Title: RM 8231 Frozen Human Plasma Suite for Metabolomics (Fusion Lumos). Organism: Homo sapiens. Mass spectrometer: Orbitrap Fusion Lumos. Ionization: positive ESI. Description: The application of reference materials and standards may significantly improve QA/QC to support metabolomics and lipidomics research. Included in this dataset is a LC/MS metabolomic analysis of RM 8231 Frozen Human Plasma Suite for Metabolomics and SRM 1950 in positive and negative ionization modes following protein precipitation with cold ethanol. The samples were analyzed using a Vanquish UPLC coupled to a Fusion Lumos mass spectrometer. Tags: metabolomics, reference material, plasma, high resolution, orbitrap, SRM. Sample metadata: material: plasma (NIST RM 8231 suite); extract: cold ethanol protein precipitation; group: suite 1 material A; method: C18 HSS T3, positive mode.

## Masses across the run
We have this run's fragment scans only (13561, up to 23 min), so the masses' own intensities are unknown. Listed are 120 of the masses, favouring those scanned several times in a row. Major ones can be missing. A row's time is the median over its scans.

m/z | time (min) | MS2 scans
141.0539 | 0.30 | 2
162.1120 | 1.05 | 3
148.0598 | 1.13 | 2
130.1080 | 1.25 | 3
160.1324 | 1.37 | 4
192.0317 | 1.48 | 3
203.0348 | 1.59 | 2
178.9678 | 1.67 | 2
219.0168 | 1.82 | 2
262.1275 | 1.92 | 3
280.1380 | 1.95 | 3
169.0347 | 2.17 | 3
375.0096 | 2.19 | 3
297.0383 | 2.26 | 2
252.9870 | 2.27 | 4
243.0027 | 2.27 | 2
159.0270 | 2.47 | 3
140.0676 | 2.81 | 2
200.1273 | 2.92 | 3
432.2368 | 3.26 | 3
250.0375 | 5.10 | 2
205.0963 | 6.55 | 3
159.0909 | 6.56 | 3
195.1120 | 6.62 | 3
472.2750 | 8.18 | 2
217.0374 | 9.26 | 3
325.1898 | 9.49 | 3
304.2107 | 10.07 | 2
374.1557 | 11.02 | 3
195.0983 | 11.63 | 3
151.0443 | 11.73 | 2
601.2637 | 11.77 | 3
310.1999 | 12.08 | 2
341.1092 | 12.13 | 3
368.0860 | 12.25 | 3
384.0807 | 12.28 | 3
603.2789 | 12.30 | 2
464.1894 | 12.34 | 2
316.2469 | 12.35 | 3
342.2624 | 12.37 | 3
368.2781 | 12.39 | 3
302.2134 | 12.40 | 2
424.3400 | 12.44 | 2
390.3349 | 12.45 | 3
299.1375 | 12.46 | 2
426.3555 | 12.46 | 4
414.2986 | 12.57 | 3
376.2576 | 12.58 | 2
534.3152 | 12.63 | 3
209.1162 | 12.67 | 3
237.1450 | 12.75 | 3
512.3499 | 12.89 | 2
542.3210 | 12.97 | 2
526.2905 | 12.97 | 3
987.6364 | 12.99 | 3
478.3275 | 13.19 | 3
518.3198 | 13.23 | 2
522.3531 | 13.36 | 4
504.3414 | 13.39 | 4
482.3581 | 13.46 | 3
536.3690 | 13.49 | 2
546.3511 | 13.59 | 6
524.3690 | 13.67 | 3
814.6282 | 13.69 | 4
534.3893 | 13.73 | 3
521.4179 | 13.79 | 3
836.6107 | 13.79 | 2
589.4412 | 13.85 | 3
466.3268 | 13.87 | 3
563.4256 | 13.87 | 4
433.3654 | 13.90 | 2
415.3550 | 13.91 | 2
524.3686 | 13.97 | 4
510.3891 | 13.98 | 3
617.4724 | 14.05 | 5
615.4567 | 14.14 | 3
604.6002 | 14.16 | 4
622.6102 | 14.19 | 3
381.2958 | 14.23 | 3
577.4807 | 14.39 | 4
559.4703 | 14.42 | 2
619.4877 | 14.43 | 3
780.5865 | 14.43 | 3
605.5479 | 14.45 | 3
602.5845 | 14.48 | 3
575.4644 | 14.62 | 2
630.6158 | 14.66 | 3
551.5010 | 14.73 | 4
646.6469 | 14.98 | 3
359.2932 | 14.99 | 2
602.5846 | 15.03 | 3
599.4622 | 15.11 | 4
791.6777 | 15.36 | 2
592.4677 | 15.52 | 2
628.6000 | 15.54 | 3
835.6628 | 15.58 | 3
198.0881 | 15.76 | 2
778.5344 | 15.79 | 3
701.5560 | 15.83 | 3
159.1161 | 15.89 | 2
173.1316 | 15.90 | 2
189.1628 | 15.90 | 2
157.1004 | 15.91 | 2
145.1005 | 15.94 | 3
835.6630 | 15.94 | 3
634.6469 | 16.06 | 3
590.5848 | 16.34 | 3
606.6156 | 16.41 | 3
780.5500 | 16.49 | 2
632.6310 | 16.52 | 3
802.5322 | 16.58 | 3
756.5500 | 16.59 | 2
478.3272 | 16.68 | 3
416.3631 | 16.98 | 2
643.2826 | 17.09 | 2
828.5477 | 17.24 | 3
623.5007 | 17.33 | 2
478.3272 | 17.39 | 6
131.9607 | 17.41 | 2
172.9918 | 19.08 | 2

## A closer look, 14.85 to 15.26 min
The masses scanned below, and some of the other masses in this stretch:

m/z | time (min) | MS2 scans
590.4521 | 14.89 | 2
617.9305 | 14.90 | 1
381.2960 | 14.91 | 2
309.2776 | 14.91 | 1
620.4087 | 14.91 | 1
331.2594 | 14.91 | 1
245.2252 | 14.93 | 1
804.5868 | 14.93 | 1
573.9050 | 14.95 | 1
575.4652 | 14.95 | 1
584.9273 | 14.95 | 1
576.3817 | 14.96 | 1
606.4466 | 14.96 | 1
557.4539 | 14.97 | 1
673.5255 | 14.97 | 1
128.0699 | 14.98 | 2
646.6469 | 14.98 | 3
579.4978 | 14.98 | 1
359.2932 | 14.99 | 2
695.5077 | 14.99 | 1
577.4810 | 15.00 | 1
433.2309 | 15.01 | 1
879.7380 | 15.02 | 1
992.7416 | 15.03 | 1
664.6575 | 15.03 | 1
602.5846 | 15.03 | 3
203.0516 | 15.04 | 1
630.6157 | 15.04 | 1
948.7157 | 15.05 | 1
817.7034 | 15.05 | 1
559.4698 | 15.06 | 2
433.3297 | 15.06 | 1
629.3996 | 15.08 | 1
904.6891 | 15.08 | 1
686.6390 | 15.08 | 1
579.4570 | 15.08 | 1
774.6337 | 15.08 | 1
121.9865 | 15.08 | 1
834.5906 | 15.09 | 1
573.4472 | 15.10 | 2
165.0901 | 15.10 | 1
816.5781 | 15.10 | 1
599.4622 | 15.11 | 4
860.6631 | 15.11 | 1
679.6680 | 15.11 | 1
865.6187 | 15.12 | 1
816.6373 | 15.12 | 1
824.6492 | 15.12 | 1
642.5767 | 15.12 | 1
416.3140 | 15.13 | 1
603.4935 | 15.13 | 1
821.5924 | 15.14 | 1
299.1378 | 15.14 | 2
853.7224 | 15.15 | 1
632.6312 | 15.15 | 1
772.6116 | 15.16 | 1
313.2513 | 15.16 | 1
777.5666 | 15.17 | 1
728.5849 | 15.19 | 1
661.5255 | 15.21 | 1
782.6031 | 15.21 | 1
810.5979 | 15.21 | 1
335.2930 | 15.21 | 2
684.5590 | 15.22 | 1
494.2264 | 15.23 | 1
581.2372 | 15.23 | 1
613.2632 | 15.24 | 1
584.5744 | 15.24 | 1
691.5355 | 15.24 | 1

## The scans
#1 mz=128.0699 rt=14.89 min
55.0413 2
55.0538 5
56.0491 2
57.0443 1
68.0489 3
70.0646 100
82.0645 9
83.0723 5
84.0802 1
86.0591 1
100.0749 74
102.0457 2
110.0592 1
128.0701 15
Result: Composition C6H10NO2+; not identified further. Confidence 0.99.
Possible structures for C6H9NO2 [M+H]+ (probability): 5,6,7,7a-tetrahydro-3H-pyrrolo[1,2-c][1,3]oxazol-1-one, O=C1OCN2CCCC12: 0.21 | none of these: 0.79
Peaks: 55.0538 C4H7+ (C2H3NO2 lost) | 70.0646 C4H8N+ (C2H2O2 lost) | 82.0645 C5H8N+ (CH2O2 lost) | 100.0749 C5H10NO+ (CO lost) | 128.0701 C6H10NO2+ precursor

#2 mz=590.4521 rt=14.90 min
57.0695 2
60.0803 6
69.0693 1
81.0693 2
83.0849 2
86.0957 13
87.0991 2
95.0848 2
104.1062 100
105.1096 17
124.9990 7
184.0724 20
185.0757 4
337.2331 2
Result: Composition C32H65NO6P+; not identified further. Confidence 0.98. Likely class: Glycerophospholipids.
Peaks: 60.0803 C3H10N+ | 86.0957 C5H12N+ | 104.1062 C5H14NO+ | 124.9990 C2H6O4P+ | 184.0724 C5H15NO4P+

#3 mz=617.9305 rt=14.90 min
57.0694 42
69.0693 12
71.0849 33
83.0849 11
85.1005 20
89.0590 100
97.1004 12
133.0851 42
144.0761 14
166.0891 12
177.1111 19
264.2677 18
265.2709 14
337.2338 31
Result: Fragments with one fitting formula: 144.0761 C5H10N3O2+, 133.0851 C6H13O3+, 97.1004 C7H13+, 89.0590 C4H9O2+, 85.1005 C6H13+, 83.0849 C6H11+, 71.0849 C5H11+, 69.0693 C5H9+, 57.0694 C4H9+. Often a marker: 133.0851 (polyethylene glycol unit), 89.0590 (polyethylene glycol unit); isomers are possible.

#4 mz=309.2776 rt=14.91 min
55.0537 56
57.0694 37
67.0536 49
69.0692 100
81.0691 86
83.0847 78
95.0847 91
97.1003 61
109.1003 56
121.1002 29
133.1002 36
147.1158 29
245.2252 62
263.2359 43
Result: Likely formula C20H36O2 ([M+H]+, ion C20H37O2+). Confidence 0.70.
Peaks: 55.0537 C4H7+ | 57.0694 C4H9+ | 67.0536 C5H7+ | 69.0692 C5H9+ | 81.0691 C6H9+ | 83.0847 C6H11+ | 95.0847 C7H11+ | 97.1003 C7H13+ | 109.1003 C8H13+ | 121.1002 C9H13+ | 133.1002 C10H13+ | 147.1158 C11H15+ | 245.2252 C18H29+ | 263.2359 C18H31O+ (C2H6O lost)

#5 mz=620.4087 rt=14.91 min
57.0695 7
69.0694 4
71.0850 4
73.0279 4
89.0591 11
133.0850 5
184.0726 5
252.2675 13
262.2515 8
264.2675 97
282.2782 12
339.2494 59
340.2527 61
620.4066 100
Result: Fragments with one fitting formula: 89.0591 C4H9O2+, 57.0695 C4H9+.

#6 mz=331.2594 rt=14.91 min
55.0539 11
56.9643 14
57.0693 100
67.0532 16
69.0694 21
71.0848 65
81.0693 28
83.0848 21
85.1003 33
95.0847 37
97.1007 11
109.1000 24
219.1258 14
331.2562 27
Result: Elutes with scan 4, and together they fit one molecule, C20H36O2, as [M+H]+ there and [M+Na]+ here. The ion is then C20H36NaO2+.
Peaks: 55.0539 C4H7+ | 57.0693 C4H9+ | 67.0532 C5H7+ | 69.0694 C5H9+ | 71.0848 C5H11+ | 81.0693 C6H9+ | 83.0848 C6H11+ | 85.1003 C6H13+ | 95.0847 C7H11+ | 97.1007 C7H13+ | 109.1000 C8H13+ | 331.2562 C20H36NaO2+ precursor

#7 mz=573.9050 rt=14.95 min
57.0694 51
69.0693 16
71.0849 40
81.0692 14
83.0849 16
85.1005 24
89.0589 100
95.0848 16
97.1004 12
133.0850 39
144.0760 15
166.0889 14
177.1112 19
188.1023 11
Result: Fragments with one fitting formula: 144.0760 C5H10N3O2+, 133.0850 C6H13O3+, 97.1004 C7H13+, 95.0848 C7H11+, 89.0589 C4H9O2+, 85.1005 C6H13+, 83.0849 C6H11+, 81.0692 C6H9+, 71.0849 C5H11+, 69.0693 C5H9+, 57.0694 C4H9+. Often a marker: 133.0850 (polyethylene glycol unit), 89.0589 (polyethylene glycol unit); isomers are possible.

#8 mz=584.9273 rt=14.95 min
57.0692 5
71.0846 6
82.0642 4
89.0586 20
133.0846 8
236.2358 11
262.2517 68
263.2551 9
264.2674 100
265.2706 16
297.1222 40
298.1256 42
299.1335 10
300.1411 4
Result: Fragments with one fitting formula: 133.0846 C6H13O3+, 89.0586 C4H9O2+, 71.0846 C5H11+. Often a marker: 89.0586 (polyethylene glycol unit); isomers are possible.

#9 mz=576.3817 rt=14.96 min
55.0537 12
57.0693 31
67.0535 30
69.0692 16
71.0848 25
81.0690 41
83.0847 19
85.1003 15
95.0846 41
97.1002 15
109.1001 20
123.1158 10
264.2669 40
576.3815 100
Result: Candidate ion formulas, none certain: C40H50NO2+ 0.31. Fragments with one fitting formula: 123.1158 C9H15+, 109.1001 C8H13+, 97.1002 C7H13+, 95.0846 C7H11+, 85.1003 C6H13+, 83.0847 C6H11+, 81.0690 C6H9+, 71.0848 C5H11+, 69.0692 C5H9+, 67.0535 C5H7+, 57.0693 C4H9+, 55.0537 C4H7+.

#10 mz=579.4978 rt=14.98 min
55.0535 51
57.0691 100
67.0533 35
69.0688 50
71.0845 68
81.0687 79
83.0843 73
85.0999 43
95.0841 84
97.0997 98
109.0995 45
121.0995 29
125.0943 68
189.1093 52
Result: Fragments with one fitting formula: 81.0687 C6H9+, 71.0845 C5H11+, 69.0688 C5H9+, 67.0533 C5H7+, 57.0691 C4H9+, 55.0535 C4H7+.

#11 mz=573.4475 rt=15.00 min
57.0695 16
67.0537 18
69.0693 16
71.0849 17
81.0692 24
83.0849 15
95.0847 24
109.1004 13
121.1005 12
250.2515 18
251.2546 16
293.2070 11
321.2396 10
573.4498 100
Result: Fragments with one fitting formula: 121.1005 C9H13+, 109.1004 C8H13+, 95.0847 C7H11+, 83.0849 C6H11+, 81.0692 C6H9+, 71.0849 C5H11+, 69.0693 C5H9+, 67.0537 C5H7+, 57.0695 C4H9+.

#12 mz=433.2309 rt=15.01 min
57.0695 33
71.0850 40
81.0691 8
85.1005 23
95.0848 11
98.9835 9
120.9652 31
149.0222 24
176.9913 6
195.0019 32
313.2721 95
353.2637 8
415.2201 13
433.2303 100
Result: Composition C19H39NaO7P+; not identified further. Confidence 1.00.
Peaks: 57.0695 C4H9+ | 71.0850 C5H11+ | 81.0691 C6H9+ | 85.1005 C6H13+ | 95.0848 C7H11+ | 149.0222 C8H5O3+ | 176.9913 C3H7NaO5P+ | 195.0019 C3H9NaO6P+ | 353.2637 C19H38NaO4+ (HPO3 lost) | 415.2201 C19H37NaO6P+ (H2O lost) | 433.2303 C19H39NaO7P+ precursor

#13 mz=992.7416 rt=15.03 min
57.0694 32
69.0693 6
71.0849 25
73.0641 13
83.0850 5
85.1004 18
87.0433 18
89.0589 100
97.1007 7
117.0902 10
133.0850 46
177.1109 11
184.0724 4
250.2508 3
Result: [M+NH4]+ of C50H102O17; a weak lead is CCCCCCCCCCCCCCCCCCOCCOCCOCCOCCOCCOCCOCCOCCOCCOCCOCCOCCOCCOCCOCCOCCO or something close to it. Confidence 0.52.
Possible structures for C50H102O17 [M+NH4]+ (probability): CCCCCCCCCCCCCCCCCCOCCOCCOCCOCCOCCOCCOCCOCCOCCOCCOCCOCCOCCOCCOCCOCCO: 0.40 | CC(C)CCCCCCCCCCCCCCCOCCOCCOCCOCCOCCOCCOCCOCCOCCOCCOCCOCCOCCOCCOCCOCCO: 0.07 | none of these: 0.53
Peaks: 57.0694 C4H9+ | 69.0693 C5H9+ | 71.0849 C5H11+ | 73.0641 C4H9O+ | 83.0850 C6H11+ | 85.1004 C6H13+ | 87.0433 C4H7O2+ | 89.0589 C4H9O2+ | 97.1007 C7H13+ | 117.0902 C6H13O2+ | 133.0850 C6H13O3+ | 177.1109 C8H17O4+

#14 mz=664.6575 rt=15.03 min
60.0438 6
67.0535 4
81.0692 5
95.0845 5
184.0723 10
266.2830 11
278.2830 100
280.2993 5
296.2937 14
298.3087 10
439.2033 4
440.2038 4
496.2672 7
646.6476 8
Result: Likely formula C43H85NO3 ([M+H]+, ion C43H86NO3+). Confidence 0.96.
Peaks: 60.0438 C2H6NO+ | 67.0535 C5H7+ | 81.0692 C6H9+ | 95.0845 C7H11+ | 266.2830 C18H36N+ | 278.2830 C19H36N+ | 296.2937 C19H38NO+ | 298.3087 C19H40NO+

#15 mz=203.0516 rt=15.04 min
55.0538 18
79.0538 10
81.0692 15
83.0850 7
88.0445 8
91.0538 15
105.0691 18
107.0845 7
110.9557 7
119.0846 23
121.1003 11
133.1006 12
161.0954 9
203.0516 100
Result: Ion formula probably C12H11OS+.

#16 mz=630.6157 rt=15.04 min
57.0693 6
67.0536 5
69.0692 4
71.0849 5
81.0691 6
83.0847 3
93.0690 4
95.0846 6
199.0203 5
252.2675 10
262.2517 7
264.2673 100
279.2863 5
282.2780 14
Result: Level 3: Cer 18:1;O2/24:1 | C42H81NO3 | [M+H-H2O]+.
Peaks: 57.0693 C4H9+ | 67.0536 C5H7+ | 71.0849 C5H11+ | 81.0691 C6H9+ | 95.0846 C7H11+ | 252.2675 C17H34N+ | 262.2517 C18H32N+ | 264.2673 C18H34N+ | 282.2780 C18H36NO+

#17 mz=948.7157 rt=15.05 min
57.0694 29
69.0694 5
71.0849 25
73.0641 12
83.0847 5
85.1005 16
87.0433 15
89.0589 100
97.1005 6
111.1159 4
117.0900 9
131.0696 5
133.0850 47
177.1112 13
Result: Likely formula C48H98O16 ([M+NH4]+, ion C48H102NO16+). Confidence 0.86.
Possible structures for C48H98O16 [M+NH4]+ (probability): CCCCCCCCCCCCCCCCCCOCCOCCOCCOCCOCCOCCOCCOCCOCCOCCOCCOCCOCCOCCOCCO: 0.48 | none of these: 0.52
Peaks: 57.0694 C4H9+ | 69.0694 C5H9+ | 71.0849 C5H11+ | 73.0641 C4H9O+ | 83.0847 C6H11+ | 85.1005 C6H13+ | 87.0433 C4H7O2+ | 89.0589 C4H9O2+ | 97.1005 C7H13+ | 111.1159 C8H15+ | 117.0900 C6H13O2+ | 131.0696 C6H11O3+ | 133.0850 C6H13O3+ | 177.1112 C8H17O4+

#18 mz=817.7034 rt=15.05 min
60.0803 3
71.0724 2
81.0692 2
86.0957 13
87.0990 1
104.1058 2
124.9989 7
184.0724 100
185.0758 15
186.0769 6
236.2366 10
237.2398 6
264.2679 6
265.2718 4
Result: Tentatively the lipid SM 42:1;O2 (C47H95N2O6P, [M+H]+). The selected precursor is its M+2 isotope peak. Confidence 0.57.

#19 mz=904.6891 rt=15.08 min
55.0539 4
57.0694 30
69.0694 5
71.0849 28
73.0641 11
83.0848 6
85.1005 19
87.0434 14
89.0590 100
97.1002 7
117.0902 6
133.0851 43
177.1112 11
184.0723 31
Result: Fragments with one fitting formula: 133.0851 C6H13O3+, 117.0902 C6H13O2+, 97.1002 C7H13+, 89.0590 C4H9O2+, 87.0434 C4H7O2+, 85.1005 C6H13+, 83.0848 C6H11+, 73.0641 C4H9O+, 71.0849 C5H11+, 69.0694 C5H9+, 57.0694 C4H9+. Often a marker: 133.0851 (polyethylene glycol unit), 89.0590 (polyethylene glycol unit); isomers are possible.

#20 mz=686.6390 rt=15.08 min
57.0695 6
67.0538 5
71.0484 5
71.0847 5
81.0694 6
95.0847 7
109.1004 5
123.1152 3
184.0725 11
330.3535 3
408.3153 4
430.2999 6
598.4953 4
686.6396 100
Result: Comes out with scan 14, and the two masses fit one molecule, C43H85NO3, as [M+H]+ there and [M+Na]+ here. From this scan alone: Fragments with one fitting formula: 109.1004 C8H13+, 95.0847 C7H11+, 81.0694 C6H9+, 71.0847 C5H11+, 71.0484 C4H7O+, 67.0538 C5H7+, 57.0695 C4H9+.

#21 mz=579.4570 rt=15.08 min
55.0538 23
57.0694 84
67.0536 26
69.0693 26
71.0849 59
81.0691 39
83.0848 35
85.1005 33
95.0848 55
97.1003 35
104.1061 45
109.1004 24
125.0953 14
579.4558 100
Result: Fragments with one fitting formula: 125.0953 C8H13O+, 109.1004 C8H13+, 104.1061 C5H14NO+, 97.1003 C7H13+, 95.0848 C7H11+, 85.1005 C6H13+, 83.0848 C6H11+, 81.0691 C6H9+, 71.0849 C5H11+, 69.0693 C5H9+, 67.0536 C5H7+, 57.0694 C4H9+, 55.0538 C4H7+. Often a marker: 104.1061 (choline); isomers are possible.

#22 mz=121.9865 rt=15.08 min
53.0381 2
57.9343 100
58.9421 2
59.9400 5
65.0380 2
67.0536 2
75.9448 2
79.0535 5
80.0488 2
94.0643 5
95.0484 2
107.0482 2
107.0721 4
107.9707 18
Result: No confident match or formula.

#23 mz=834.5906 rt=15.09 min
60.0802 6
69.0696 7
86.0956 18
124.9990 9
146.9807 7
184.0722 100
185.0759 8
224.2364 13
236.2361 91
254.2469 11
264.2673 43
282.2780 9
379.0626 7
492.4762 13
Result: Fragments with one fitting formula: 86.0956 C5H12N+, 69.0696 C5H9+, 60.0802 C3H10N+.

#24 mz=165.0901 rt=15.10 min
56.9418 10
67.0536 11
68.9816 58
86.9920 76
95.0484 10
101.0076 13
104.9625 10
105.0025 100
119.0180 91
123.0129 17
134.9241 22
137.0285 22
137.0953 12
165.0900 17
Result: Ion formula probably C10H13O2+. A better scan would help confirm this. Much of the strong signal is not assigned to this ion.

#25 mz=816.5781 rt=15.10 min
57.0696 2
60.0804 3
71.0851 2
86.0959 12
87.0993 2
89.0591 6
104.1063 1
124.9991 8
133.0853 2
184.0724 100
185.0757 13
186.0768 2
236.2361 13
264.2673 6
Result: Fragments with one fitting formula: 89.0591 C4H9O2+, 86.0959 C5H12N+.

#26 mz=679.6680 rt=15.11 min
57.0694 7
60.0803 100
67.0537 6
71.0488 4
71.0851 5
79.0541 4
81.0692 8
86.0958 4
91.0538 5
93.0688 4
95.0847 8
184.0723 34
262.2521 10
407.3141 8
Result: Fragments with one fitting formula: 95.0847 C7H11+, 81.0692 C6H9+, 67.0537 C5H7+, 60.0803 C3H10N+, 57.0694 C4H9+.

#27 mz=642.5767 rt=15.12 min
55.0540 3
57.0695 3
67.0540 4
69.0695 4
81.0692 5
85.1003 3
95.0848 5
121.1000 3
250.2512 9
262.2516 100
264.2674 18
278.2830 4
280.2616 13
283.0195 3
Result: Candidate ion formulas, none certain: C42H76NO3+ 0.30.

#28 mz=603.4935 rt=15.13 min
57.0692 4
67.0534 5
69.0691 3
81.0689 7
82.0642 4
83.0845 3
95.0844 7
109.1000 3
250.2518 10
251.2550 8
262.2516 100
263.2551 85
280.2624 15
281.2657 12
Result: Composition C36H68NaO5+; not identified further. Much of the strong signal is not assigned to this ion.

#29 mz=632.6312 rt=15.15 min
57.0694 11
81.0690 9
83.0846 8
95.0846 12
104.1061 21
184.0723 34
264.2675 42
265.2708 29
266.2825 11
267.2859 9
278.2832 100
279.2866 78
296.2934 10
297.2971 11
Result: Cer 42:1;O2, C42H83NO3, [M+H-H2O]+; ceramide by its class-specific fragments.
Peaks: 57.0694 C4H9+ | 81.0690 C6H9+ | 83.0846 C6H11+ | 95.0846 C7H11+ | 264.2675 C18H34N+ | 266.2825 C18H36N+ | 278.2832 C19H36N+ | 296.2934 C19H38NO+

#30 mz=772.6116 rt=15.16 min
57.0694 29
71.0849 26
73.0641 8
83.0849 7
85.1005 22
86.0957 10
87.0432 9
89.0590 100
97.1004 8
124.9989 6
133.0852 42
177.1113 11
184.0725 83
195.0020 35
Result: Fragments with one fitting formula: 133.0852 C6H13O3+, 97.1004 C7H13+, 89.0590 C4H9O2+, 87.0432 C4H7O2+, 86.0957 C5H12N+, 85.1005 C6H13+, 83.0849 C6H11+, 73.0641 C4H9O+, 71.0849 C5H11+, 57.0694 C4H9+. Often a marker: 133.0852 (polyethylene glycol unit), 89.0590 (polyethylene glycol unit); isomers are possible.

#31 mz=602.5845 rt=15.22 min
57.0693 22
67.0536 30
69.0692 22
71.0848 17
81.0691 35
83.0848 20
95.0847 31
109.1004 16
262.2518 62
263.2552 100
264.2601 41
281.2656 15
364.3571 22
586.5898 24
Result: Composition C40H76NO2+; not identified further. A better scan would help confirm this. Confidence 0.94.
Peaks: 57.0693 C4H9+ | 67.0536 C5H7+ | 69.0692 C5H9+ | 71.0848 C5H11+ | 81.0691 C6H9+ | 83.0848 C6H11+ | 95.0847 C7H11+ | 109.1004 C8H13+ | 262.2518 C18H32N+

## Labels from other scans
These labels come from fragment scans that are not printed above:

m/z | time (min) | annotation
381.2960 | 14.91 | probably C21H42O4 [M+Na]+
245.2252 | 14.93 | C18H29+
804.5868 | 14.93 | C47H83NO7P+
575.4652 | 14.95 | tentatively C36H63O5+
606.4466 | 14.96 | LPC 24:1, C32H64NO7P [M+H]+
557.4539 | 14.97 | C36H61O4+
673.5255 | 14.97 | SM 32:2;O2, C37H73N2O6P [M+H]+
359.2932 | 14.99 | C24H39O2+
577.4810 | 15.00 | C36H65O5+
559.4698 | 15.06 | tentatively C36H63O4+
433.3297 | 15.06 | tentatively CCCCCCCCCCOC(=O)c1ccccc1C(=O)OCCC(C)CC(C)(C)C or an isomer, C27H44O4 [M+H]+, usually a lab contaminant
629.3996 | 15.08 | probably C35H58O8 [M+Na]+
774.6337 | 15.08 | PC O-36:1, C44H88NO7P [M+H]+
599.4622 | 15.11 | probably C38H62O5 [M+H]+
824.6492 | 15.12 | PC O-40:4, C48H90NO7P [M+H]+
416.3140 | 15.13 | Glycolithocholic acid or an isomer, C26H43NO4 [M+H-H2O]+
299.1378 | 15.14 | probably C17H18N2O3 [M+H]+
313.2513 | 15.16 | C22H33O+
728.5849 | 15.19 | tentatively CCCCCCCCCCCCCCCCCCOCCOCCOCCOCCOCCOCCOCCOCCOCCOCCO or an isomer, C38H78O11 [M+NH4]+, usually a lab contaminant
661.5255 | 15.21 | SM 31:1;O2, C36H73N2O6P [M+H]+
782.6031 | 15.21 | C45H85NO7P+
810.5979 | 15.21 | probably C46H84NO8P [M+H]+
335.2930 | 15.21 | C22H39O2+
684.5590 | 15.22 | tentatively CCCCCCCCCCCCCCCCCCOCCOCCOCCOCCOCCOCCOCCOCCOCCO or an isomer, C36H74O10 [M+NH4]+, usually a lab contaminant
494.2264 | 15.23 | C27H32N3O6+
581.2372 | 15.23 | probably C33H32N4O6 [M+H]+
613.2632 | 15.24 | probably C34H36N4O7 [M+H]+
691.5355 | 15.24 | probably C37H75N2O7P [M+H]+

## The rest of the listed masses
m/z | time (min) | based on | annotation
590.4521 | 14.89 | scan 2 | C32H65NO6P+
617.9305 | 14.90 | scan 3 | unassigned
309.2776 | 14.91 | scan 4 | probably C20H36O2 [M+H]+
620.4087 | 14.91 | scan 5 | unassigned
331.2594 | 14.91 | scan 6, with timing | probably [M+Na]+ of the molecule that gives 309.2776 (C20H36O2)
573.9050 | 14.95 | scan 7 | unassigned
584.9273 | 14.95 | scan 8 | unassigned
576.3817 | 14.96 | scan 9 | unassigned
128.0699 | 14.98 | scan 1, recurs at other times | C6H10NO2+ (perhaps background, or a peak's tail)
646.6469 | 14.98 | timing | probably [M+H-H2O]+ of the molecule that gives 664.6575 (C43H85NO3)
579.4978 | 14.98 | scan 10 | unassigned
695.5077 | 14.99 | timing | probably [M+Na]+ of the molecule that gives 673.5255 (SM 32:2;O2)
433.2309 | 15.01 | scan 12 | C19H39NaO7P+
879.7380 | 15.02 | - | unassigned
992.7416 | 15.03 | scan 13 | tentatively CCCCCCCCCCCCCCCCCCOCCOCCOCCOCCOCCOCCOCCOCCOCCOCCOCCOCCOCCOCCOCCOCCO or an isomer, C50H102O17 [M+NH4]+, usually a lab contaminant
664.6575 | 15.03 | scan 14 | probably C43H85NO3 [M+H]+
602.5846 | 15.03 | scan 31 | probably C40H76NO2+
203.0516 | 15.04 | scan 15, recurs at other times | tentatively C12H11OS+ (perhaps background, or a peak's tail)
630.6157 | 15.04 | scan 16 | Cer 18:1;O2/24:1, C42H81NO3 [M+H-H2O]+
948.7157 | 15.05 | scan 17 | probably C48H98O16 [M+NH4]+
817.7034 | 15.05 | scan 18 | perhaps an isotope peak of C47H96N2O6P+
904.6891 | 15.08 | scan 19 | unassigned
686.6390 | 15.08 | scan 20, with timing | probably [M+Na]+ of the molecule that gives 664.6575 (C43H85NO3)
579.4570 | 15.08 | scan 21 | unassigned
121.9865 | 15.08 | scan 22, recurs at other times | unassigned (perhaps background, or a peak's tail)
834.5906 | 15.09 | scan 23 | unassigned
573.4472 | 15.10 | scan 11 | unassigned
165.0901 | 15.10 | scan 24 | tentatively C10H13O2+ (the spectrum may be mixed)
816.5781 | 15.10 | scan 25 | unassigned
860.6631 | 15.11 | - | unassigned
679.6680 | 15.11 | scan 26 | unassigned
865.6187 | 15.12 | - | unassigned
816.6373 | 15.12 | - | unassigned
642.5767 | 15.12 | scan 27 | unassigned
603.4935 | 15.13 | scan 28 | probably C36H68NaO5+ (the spectrum may be mixed)
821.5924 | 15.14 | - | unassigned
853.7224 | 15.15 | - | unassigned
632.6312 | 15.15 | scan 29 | Cer 42:1;O2, C42H83NO3 [M+H-H2O]+
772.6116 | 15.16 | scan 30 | unassigned
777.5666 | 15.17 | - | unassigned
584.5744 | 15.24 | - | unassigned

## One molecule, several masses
- At 14.91 min, 2 masses probably come from one molecule, C20H36O2: 309.2776 [M+H]+ and 331.2594 [M+Na]+.
- At 14.97 min, 2 masses probably come from one molecule, SM 32:2;O2 (C37H73N2O6P): 673.5255 [M+H]+ and 695.5077 [M+Na]+.
- At 15.03 min, 3 masses probably come from one molecule, C43H85NO3: 664.6575 [M+H]+, 686.6390 [M+Na]+ and 646.6469 [M+H-H2O]+.